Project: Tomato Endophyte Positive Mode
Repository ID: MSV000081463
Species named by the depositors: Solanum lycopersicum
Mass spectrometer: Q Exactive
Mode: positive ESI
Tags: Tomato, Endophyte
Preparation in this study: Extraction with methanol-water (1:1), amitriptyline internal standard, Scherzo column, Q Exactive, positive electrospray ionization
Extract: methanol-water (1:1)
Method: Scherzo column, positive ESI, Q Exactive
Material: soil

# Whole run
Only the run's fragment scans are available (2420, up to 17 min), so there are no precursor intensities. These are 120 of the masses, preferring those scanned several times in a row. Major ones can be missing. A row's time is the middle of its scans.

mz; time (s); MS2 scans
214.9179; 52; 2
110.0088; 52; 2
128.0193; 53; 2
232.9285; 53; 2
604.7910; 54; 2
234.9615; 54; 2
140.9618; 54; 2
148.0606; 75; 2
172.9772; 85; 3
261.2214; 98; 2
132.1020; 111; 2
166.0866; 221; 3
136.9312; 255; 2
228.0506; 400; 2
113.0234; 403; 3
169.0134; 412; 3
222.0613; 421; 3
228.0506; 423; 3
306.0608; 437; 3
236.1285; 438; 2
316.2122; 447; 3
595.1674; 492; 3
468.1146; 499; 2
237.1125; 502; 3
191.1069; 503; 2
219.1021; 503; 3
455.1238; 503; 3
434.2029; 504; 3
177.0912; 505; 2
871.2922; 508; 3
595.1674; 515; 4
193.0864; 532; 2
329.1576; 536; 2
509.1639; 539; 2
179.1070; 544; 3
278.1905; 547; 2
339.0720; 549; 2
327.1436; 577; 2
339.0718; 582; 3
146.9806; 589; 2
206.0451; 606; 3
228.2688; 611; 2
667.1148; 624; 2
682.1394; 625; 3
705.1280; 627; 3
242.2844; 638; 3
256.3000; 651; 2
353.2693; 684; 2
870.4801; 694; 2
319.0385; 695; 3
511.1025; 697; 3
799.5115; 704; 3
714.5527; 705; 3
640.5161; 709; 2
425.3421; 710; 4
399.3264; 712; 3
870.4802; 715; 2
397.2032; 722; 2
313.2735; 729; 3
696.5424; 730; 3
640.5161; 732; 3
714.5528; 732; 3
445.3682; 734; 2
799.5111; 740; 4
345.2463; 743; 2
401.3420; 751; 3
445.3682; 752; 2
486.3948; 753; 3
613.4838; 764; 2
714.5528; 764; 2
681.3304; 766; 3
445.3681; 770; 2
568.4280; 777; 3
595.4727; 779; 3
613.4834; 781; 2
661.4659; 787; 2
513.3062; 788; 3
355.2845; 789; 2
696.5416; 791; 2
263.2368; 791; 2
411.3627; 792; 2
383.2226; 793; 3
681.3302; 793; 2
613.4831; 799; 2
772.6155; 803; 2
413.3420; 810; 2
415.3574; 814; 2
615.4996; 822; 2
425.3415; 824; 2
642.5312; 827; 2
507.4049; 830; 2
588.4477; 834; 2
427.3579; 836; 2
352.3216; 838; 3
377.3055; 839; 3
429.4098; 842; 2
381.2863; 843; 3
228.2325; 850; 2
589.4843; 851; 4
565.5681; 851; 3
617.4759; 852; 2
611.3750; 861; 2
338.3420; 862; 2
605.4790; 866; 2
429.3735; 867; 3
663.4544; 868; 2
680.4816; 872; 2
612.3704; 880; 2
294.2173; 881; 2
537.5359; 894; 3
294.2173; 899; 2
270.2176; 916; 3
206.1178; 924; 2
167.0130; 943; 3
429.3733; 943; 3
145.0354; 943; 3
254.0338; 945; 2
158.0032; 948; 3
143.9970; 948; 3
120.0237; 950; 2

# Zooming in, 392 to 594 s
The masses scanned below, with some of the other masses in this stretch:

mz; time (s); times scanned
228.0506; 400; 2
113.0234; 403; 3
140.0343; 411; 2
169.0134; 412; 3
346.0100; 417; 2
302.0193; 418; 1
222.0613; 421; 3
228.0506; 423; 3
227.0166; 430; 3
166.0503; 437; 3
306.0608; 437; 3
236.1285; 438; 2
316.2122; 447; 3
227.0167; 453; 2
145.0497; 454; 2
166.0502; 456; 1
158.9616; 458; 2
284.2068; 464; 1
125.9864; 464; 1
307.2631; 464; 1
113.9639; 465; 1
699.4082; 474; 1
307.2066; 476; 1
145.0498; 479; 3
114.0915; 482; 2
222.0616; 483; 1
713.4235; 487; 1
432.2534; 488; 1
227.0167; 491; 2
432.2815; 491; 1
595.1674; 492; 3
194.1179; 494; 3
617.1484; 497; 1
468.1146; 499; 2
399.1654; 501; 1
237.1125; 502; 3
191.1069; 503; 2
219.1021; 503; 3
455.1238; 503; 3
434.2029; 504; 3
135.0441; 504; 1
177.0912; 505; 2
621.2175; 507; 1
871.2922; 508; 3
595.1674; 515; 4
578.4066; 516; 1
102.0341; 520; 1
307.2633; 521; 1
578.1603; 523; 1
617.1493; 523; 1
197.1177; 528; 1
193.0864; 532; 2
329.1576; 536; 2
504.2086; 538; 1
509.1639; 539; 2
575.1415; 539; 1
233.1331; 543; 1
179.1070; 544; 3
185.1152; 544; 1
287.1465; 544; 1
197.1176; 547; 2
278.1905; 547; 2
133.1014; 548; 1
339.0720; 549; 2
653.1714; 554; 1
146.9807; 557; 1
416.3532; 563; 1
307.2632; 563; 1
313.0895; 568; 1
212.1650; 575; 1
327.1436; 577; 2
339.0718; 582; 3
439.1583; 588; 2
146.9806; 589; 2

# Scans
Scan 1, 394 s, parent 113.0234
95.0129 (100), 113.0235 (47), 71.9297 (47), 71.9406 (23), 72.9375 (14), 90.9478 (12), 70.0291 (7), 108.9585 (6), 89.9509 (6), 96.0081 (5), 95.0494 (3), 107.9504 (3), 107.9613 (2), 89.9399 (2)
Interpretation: Tentatively 2-Furoic acid, O=C(O)c1ccco1 or a related isomer (C5H4O3, [M+H]+). Estimated probability 0.53. Likely class: Furans.
Chance of each structure for C5H4O3 [M+H]+: 2-Furoic acid, O=C(O)c1ccco1 (0.42); 3-Furoic acid, O=C(O)c1ccoc1 (0.03); other (0.55)
Peaks: m/z 113.0235 precursor; m/z 95.0129 C5H3O2+ (loss of H2O)

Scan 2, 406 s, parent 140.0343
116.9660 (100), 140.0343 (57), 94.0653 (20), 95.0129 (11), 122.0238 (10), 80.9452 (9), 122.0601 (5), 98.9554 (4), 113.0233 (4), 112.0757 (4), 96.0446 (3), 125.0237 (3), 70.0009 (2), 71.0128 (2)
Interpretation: Ion formula probably C6H6NO3+. Much of the strong signal is not assigned to this ion.

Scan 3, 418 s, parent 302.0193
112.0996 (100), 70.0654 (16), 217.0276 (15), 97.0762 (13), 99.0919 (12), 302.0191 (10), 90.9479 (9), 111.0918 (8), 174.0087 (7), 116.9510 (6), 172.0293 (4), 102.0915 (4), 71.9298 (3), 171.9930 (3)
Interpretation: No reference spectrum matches. No formula scored well. By mass alone: 99.0919 C5H11N2+, 97.0762 C5H9N2+, 70.0654 C4H8N+. Commonly read as 70.0654 (proline immonium), though other structures fit.

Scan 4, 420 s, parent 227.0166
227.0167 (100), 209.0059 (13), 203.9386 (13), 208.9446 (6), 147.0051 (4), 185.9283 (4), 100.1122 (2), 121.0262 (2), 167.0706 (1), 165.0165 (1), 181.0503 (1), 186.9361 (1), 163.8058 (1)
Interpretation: Ion formula probably C7H8NaO7+. Another ion of the same compound would help confirm this.

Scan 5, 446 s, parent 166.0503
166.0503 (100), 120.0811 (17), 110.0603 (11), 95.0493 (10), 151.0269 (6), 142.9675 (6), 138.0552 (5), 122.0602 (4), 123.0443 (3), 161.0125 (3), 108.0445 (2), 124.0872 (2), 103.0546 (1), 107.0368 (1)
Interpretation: C8H8NO3+; most likely C8H7NO3 as [M+H]+. No structure assigned. Estimated probability 0.87.
Chance of each structure for C8H7NO3 [M+H]+: Coixol, COc1ccc2nc(O)oc2c1 (0.45); 5-methoxy-3H-1,3-benzoxazol-2-one, COc1ccc2oc(=O)[nH]c2c1 (0.11); other (0.44)
Peaks: m/z 166.0503 precursor; m/z 151.0269 C7H5NO3+•; m/z 138.0552 C7H8NO2+ (loss of CO); m/z 123.0443 C7H7O2+ (loss of HNCO); m/z 122.0602 C7H8NO+ (loss of CO2); m/z 110.0603 C6H8NO+ (loss of C2O2); m/z 108.0445 C6H6NO+ (loss of C2H2O2); m/z 95.0493 C6H7O+ (loss of C2HNO2)

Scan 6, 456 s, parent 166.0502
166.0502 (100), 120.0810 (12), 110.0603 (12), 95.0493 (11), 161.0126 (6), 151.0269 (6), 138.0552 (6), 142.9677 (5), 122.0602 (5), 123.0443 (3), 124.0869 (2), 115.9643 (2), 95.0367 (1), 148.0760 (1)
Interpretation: The ion is C8H8NO3+. Estimated probability 0.97.
Peaks: m/z 166.0502 precursor; m/z 151.0269 C7H5NO3+•; m/z 138.0552 C7H8NO2+ (loss of CO); m/z 123.0443 C7H7O2+ (loss of HNCO); m/z 122.0602 C7H8NO+ (loss of CO2); m/z 110.0603 C6H8NO+ (loss of C2O2); m/z 95.0493 C6H7O+ (loss of C2HNO2); m/z 95.0367 C5H5NO+•

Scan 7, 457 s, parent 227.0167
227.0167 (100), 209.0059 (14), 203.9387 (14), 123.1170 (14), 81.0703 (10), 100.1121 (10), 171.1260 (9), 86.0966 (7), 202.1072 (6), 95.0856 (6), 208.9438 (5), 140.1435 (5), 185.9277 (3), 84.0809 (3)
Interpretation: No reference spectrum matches. No formula scored well. Mass differences fit H2O to 209.0059.

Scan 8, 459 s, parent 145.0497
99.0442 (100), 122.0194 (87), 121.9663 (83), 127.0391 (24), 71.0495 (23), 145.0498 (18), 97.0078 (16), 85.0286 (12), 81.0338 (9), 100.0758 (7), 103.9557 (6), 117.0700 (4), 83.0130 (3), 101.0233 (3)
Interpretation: The ion is C6H9O4+. A better scan would help confirm this. Much of the strong signal is not assigned to this ion.

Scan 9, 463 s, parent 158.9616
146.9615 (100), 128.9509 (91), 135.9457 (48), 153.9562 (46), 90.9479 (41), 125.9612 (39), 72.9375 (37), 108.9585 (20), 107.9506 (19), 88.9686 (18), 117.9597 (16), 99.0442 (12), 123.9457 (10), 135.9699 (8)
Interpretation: Likely salt cluster ion. Estimated probability 0.80.

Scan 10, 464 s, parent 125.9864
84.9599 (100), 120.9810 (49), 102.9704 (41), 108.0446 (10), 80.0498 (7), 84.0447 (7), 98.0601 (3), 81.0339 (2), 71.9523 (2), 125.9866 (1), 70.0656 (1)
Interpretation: Likely calcium adduct ion: CaC3H4NO2+. Estimated probability 0.65.

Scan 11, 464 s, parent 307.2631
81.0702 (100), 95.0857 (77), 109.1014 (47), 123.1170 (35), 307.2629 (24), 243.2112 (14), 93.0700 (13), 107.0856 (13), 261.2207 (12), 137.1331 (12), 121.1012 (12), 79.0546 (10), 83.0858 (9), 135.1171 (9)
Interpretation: C20H35O2+; most likely C20H34O2 as [M+H]+. No structure assigned. Estimated probability 0.97. Likely class: Fatty Acyls.
Peaks: m/z 307.2629 precursor; m/z 261.2207 C18H29O+ (loss of C2H6O); m/z 243.2112 C18H27+; m/z 137.1331 C10H17+; m/z 135.1171 C10H15+; m/z 123.1170 C9H15+; m/z 121.1012 C9H13+; m/z 109.1014 C8H13+; m/z 107.0856 C8H11+; m/z 95.0857 C7H11+; m/z 93.0700 C7H9+; m/z 83.0858 C6H11+; m/z 81.0702 C6H9+; m/z 79.0546 C6H7+

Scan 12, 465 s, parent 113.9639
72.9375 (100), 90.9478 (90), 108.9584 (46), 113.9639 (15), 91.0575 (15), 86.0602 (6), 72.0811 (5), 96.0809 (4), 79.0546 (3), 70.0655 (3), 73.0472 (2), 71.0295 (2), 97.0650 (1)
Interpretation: Likely iron adduct ion: FeC2H4NO+. Estimated probability 0.97.

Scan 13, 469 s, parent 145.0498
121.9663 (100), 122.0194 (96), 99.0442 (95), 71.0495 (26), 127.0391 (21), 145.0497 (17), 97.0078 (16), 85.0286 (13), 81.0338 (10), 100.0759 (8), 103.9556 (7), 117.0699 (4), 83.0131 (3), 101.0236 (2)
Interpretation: The ion is C6H9O4+. A better scan would help confirm this. Much of the strong signal is not assigned to this ion.

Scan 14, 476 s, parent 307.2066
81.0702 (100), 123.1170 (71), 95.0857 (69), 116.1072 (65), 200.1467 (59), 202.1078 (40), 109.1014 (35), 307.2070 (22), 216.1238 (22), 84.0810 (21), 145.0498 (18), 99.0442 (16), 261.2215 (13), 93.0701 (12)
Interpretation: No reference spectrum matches. No formula scored well. By mass alone: 123.1170 C9H15+, 109.1014 C8H13+, 95.0857 C7H11+, 93.0701 C7H9+, 84.0810 C5H10N+, 81.0702 C6H9+. Commonly read as 84.0810 (lysine or pipecolate immonium), though other structures fit.

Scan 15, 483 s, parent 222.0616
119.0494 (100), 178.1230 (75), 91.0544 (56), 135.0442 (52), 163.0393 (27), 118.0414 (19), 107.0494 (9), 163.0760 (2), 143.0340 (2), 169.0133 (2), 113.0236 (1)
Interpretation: Ion formula probably C8H8N5O3+. A better scan would help confirm this.

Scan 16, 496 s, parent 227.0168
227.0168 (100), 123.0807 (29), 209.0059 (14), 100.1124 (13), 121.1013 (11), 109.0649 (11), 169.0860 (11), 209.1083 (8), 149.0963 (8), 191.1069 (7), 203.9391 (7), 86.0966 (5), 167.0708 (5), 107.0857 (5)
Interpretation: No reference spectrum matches. No formula scored well. Mass differences fit H2O to 209.0059.

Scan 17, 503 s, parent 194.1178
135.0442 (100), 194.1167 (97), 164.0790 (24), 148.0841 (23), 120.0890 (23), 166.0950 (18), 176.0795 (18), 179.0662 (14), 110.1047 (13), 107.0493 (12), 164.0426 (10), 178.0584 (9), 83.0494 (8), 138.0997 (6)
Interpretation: The ion is C11H16NO2+.

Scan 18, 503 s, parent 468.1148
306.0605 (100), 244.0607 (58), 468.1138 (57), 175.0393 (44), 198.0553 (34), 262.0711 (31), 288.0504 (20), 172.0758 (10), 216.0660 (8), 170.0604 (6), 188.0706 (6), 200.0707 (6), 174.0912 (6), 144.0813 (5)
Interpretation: Ion formula probably C20H22NO12+. Estimated probability 0.60.
Peaks: m/z 468.1138 precursor; m/z 306.0605 C14H12NO7+; m/z 288.0504 C14H10NO6+; m/z 262.0711 C13H12NO5+; m/z 244.0607 C13H10NO4+; m/z 216.0660 C12H10NO3+; m/z 200.0707 C12H10NO2+; m/z 198.0553 C12H8NO2+; m/z 188.0706 C11H10NO2+; m/z 175.0393 C10H7O3+; m/z 174.0912 C11H12NO+; m/z 172.0758 C11H10NO+; m/z 170.0604 C11H8NO+; m/z 144.0813 C10H10N+

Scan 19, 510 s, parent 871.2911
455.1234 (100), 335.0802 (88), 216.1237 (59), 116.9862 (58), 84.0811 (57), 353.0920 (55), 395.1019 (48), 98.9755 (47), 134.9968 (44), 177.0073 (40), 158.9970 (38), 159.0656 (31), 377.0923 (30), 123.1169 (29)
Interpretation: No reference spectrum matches. No formula scored well. By mass alone: 123.1169 C9H15+, 84.0811 C5H10N+. Commonly read as 84.0811 (lysine or pipecolate immonium), though other structures fit.

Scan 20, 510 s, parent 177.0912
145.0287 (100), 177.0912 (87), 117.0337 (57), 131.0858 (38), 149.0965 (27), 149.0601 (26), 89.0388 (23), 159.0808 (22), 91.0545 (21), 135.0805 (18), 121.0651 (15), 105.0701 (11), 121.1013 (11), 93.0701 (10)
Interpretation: The ion is C11H13O2+. Estimated probability 1.00.
Peaks: m/z 177.0912 precursor; m/z 159.0808 C11H11O+ (loss of H2O); m/z 149.0965 C10H13O+ (loss of CO); m/z 149.0601 C9H9O2+ (loss of C2H4); m/z 135.0805 C9H11O+ (loss of C2H2O); m/z 131.0858 C10H11+ (loss of CH2O2); m/z 121.1013 C9H13+ (loss of C2O2); m/z 121.0651 C8H9O+ (loss of C3H4O); m/z 117.0337 C8H5O+ (loss of C3H8O); m/z 105.0701 C8H9+ (loss of C3H4O2); m/z 93.0701 C7H9+ (loss of C4H4O2); m/z 91.0545 C7H7+ (loss of C4H6O2); m/z 89.0388 C7H5+ (loss of C4H8O2)

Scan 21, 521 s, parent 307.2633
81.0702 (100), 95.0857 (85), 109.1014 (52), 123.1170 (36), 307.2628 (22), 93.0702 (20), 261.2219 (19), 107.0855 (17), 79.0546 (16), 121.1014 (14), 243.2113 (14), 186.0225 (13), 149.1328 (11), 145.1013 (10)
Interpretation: C20H35O2+; most likely C20H34O2 as [M+H]+. No structure assigned. Estimated probability 0.96. Likely class: Fatty Acyls.
Peaks: m/z 307.2628 precursor; m/z 261.2219 C18H29O+ (loss of C2H6O); m/z 243.2113 C18H27+; m/z 149.1328 C11H17+; m/z 145.1013 C11H13+; m/z 123.1170 C9H15+; m/z 121.1014 C9H13+; m/z 109.1014 C8H13+; m/z 107.0855 C8H11+; m/z 95.0857 C7H11+; m/z 93.0702 C7H9+; m/z 81.0702 C6H9+; m/z 79.0546 C6H7+

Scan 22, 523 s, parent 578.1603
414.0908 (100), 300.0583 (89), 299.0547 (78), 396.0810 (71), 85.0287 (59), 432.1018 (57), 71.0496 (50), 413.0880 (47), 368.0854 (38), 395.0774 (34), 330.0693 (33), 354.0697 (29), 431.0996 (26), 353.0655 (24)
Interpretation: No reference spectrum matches. No formula scored well. Mass differences fit C6H10O4 to 432.1018. By mass alone: 85.0287 C4H5O2+, 71.0496 C4H7O+.

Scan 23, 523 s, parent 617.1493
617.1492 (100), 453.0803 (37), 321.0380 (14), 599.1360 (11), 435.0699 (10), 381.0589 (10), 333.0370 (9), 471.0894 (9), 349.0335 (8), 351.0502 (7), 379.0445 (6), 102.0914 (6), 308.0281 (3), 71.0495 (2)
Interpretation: Likely 2''-O-rhamnosylisoorietin, CC1OC(OC2C(c3c(O)cc4oc(-c5ccc(O)c(O)c5)cc(=O)c4c3O)OC(CO)C(O)C2O)C(O)C(O)C1O or a close isomer (C27H30O15, [M+Na]+). Estimated probability 0.81.
Chance of each structure for C27H30O15 [M+Na]+: 2''-O-rhamnosylisoorietin, CC1OC(OC2C(c3c(O)cc4oc(-c5ccc(O)c(O)c5)cc(=O)c4c3O)OC(CO)C(O)C2O)C(O)C(O)C1O (0.31); Orientin 2''-O-rhamnoside, CC1OC(OC2C(c3c(O)cc(O)c4c(=O)cc(-c5ccc(O)c(O)c5)oc34)OC(CO)C(O)C2O)C(O)C(O)C1O (0.04); other (0.65)
Peaks: m/z 617.1492 precursor; m/z 599.1360 C27H28NaO14+ (loss of H2O); m/z 471.0894 C21H20NaO11+; m/z 453.0803 C21H18NaO10+; m/z 435.0699 C21H16NaO9+; m/z 379.0445 C18H12NaO8+; m/z 349.0335 C17H10NaO7+; m/z 333.0370 C17H10NaO6+; m/z 71.0495 C4H7O+

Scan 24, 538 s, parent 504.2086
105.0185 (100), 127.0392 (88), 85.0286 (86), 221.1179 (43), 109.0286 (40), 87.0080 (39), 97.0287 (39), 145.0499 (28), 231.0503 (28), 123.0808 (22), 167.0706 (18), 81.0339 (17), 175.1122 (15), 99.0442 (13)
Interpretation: C22H34NO12+; most likely C22H30O12 as [M+NH4]+. No structure assigned. Another ion of the same compound would help confirm this. Estimated probability 0.72.
Peaks: m/z 231.0503 C9H11O7+; m/z 221.1179 C13H17O3+; m/z 175.1122 C12H15O+; m/z 167.0706 C9H11O3+; m/z 145.0499 C6H9O4+; m/z 127.0392 C6H7O3+; m/z 123.0808 C8H11O+; m/z 109.0286 C6H5O2+; m/z 105.0185 C3H5O4+; m/z 99.0442 C5H7O2+; m/z 97.0287 C5H5O2+; m/z 87.0080 C3H3O3+; m/z 85.0286 C4H5O2+; m/z 81.0339 C5H5O+

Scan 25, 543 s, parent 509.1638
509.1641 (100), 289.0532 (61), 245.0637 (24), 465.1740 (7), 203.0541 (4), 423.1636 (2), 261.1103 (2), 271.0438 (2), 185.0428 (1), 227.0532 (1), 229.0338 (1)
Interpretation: Elutes with scan 24, and together they fit one molecule, C22H30O12, as [M+NH4]+ there and [M+Na]+ here. So this ion is probably C22H30NaO12+.
Peaks: m/z 509.1641 precursor; m/z 465.1740 C21H30NaO10+ (loss of CO2); m/z 289.0532 C9H14NaO9+; m/z 245.0637 C8H14NaO7+; m/z 203.0541 C6H12NaO6+

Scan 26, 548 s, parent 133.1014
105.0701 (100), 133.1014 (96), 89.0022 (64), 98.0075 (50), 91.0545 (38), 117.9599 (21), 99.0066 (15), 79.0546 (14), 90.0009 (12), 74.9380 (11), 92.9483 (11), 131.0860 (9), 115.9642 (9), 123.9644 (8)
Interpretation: The ion is C10H13+. Possibly formed in the source.

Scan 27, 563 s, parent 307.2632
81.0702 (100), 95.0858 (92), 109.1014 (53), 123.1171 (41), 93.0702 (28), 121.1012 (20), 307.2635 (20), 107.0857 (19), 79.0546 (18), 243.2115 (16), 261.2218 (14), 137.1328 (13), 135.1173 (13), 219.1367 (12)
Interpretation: C20H35O2+; most likely C20H34O2 as [M+H]+. No structure assigned. Estimated probability 0.96. Likely class: Fatty Acyls.
Peaks: m/z 307.2635 precursor; m/z 261.2218 C18H29O+ (loss of C2H6O); m/z 243.2115 C18H27+; m/z 137.1328 C10H17+; m/z 135.1173 C10H15+; m/z 123.1171 C9H15+; m/z 121.1012 C9H13+; m/z 109.1014 C8H13+; m/z 107.0857 C8H11+; m/z 95.0858 C7H11+; m/z 93.0702 C7H9+; m/z 81.0702 C6H9+; m/z 79.0546 C6H7+

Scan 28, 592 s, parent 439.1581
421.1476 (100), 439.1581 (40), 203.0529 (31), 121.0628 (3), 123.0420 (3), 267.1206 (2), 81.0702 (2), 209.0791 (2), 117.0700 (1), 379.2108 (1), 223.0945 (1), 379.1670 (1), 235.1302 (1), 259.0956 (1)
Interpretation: Ion formula probably C19H28NaO10+. Estimated probability 0.62.
Peaks: m/z 439.1581 precursor; m/z 421.1476 C19H26NaO9+ (loss of H2O); m/z 203.0529 C6H12NaO6+

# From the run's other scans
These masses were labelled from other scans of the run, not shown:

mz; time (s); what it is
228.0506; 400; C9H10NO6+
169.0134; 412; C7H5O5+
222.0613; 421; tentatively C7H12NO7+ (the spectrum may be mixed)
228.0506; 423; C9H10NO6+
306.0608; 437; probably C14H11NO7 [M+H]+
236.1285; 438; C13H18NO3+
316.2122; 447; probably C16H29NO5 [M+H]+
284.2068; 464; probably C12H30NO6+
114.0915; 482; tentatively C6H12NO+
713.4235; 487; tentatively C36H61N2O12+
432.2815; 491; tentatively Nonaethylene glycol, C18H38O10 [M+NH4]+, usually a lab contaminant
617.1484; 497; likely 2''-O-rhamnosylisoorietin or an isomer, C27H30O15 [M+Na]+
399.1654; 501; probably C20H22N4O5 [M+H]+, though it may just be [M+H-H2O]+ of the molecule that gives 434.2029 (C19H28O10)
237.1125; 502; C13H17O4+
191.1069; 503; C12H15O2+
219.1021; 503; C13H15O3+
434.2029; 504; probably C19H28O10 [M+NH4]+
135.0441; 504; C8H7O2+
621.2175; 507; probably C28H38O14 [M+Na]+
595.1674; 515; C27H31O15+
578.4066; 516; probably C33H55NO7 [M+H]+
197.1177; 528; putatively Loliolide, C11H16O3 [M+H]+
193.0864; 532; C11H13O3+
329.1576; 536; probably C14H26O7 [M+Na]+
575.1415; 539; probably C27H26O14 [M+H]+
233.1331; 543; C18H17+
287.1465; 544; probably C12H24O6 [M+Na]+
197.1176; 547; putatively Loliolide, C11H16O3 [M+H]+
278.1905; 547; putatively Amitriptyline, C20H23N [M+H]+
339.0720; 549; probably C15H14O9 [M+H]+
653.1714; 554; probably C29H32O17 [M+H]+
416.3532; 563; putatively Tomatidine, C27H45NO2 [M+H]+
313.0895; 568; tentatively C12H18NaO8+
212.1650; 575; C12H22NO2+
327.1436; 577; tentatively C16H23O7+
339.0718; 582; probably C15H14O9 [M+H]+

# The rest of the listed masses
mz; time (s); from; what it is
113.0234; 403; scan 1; tentatively 2-Furoic acid or an isomer, C5H4O3 [M+H]+
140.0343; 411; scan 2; tentatively C6H6NO3+ (the spectrum may be mixed)
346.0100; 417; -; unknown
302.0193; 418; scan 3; unknown
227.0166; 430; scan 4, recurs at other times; tentatively C7H8NaO7+ (perhaps background, or a peak's tail)
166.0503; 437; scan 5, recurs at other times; probably C8H7NO3 [M+H]+ (perhaps background, or a peak's tail)
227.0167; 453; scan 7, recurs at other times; unknown (perhaps background, or a peak's tail)
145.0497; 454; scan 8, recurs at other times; probably C6H9O4+ (the spectrum may be mixed) (perhaps background, or a peak's tail)
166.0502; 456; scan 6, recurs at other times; C8H8NO3+ (perhaps background, or a peak's tail)
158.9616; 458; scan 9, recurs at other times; probably a salt cluster ion (perhaps background, or a peak's tail)
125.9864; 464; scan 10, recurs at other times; probably a calcium adduct ion (perhaps background, or a peak's tail)
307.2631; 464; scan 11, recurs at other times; probably C20H34O2 [M+H]+ (perhaps background, or a peak's tail)
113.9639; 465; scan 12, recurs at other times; probably an iron adduct ion (perhaps background, or a peak's tail)
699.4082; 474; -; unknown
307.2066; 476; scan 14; unknown
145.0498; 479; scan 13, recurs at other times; probably C6H9O4+ (the spectrum may be mixed) (perhaps background, or a peak's tail)
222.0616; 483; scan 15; tentatively C8H8N5O3+
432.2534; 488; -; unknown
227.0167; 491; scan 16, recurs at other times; unknown (perhaps background, or a peak's tail)
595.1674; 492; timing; probably [M+H]+ of the molecule that gives 617.1484 (likely 2''-O-rhamnosylisoorietin or an isomer)
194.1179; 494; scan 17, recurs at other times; probably C11H16NO2+ (perhaps background, or a peak's tail)
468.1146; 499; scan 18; tentatively C20H22NO12+
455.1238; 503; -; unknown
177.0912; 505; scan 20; C11H13O2+
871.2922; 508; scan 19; unknown
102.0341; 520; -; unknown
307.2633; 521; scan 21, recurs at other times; probably C20H34O2 [M+H]+ (perhaps background, or a peak's tail)
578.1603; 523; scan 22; unknown
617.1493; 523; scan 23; likely 2''-O-rhamnosylisoorietin or an isomer, C27H30O15 [M+Na]+
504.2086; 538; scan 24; probably C22H30O12 [M+NH4]+
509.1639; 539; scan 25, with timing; probably [M+Na]+ of the molecule that gives 504.2086 (C22H30O12)
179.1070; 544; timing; probably [M+H-H2O]+ of the molecule that gives 197.1176 (putatively Loliolide)
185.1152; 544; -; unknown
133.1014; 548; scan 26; probably C10H13+
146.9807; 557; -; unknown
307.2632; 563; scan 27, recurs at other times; probably C20H34O2 [M+H]+ (perhaps background, or a peak's tail)
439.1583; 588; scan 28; tentatively C19H28NaO10+
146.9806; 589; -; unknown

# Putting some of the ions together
- At 497 s, 2 masses probably come from one molecule, likely 2''-O-rhamnosylisoorietin or an isomer (C27H30O15): 617.1484 [M+Na]+ and 595.1674 [M+H]+.
- At 538 s, 2 masses probably come from one molecule, C22H30O12: 504.2086 [M+NH4]+ and 509.1639 [M+Na]+.
- At 547 s, 2 masses probably come from one molecule, putatively Loliolide (C11H16O3): 197.1176 [M+H]+ and 179.1070 [M+H-H2O]+.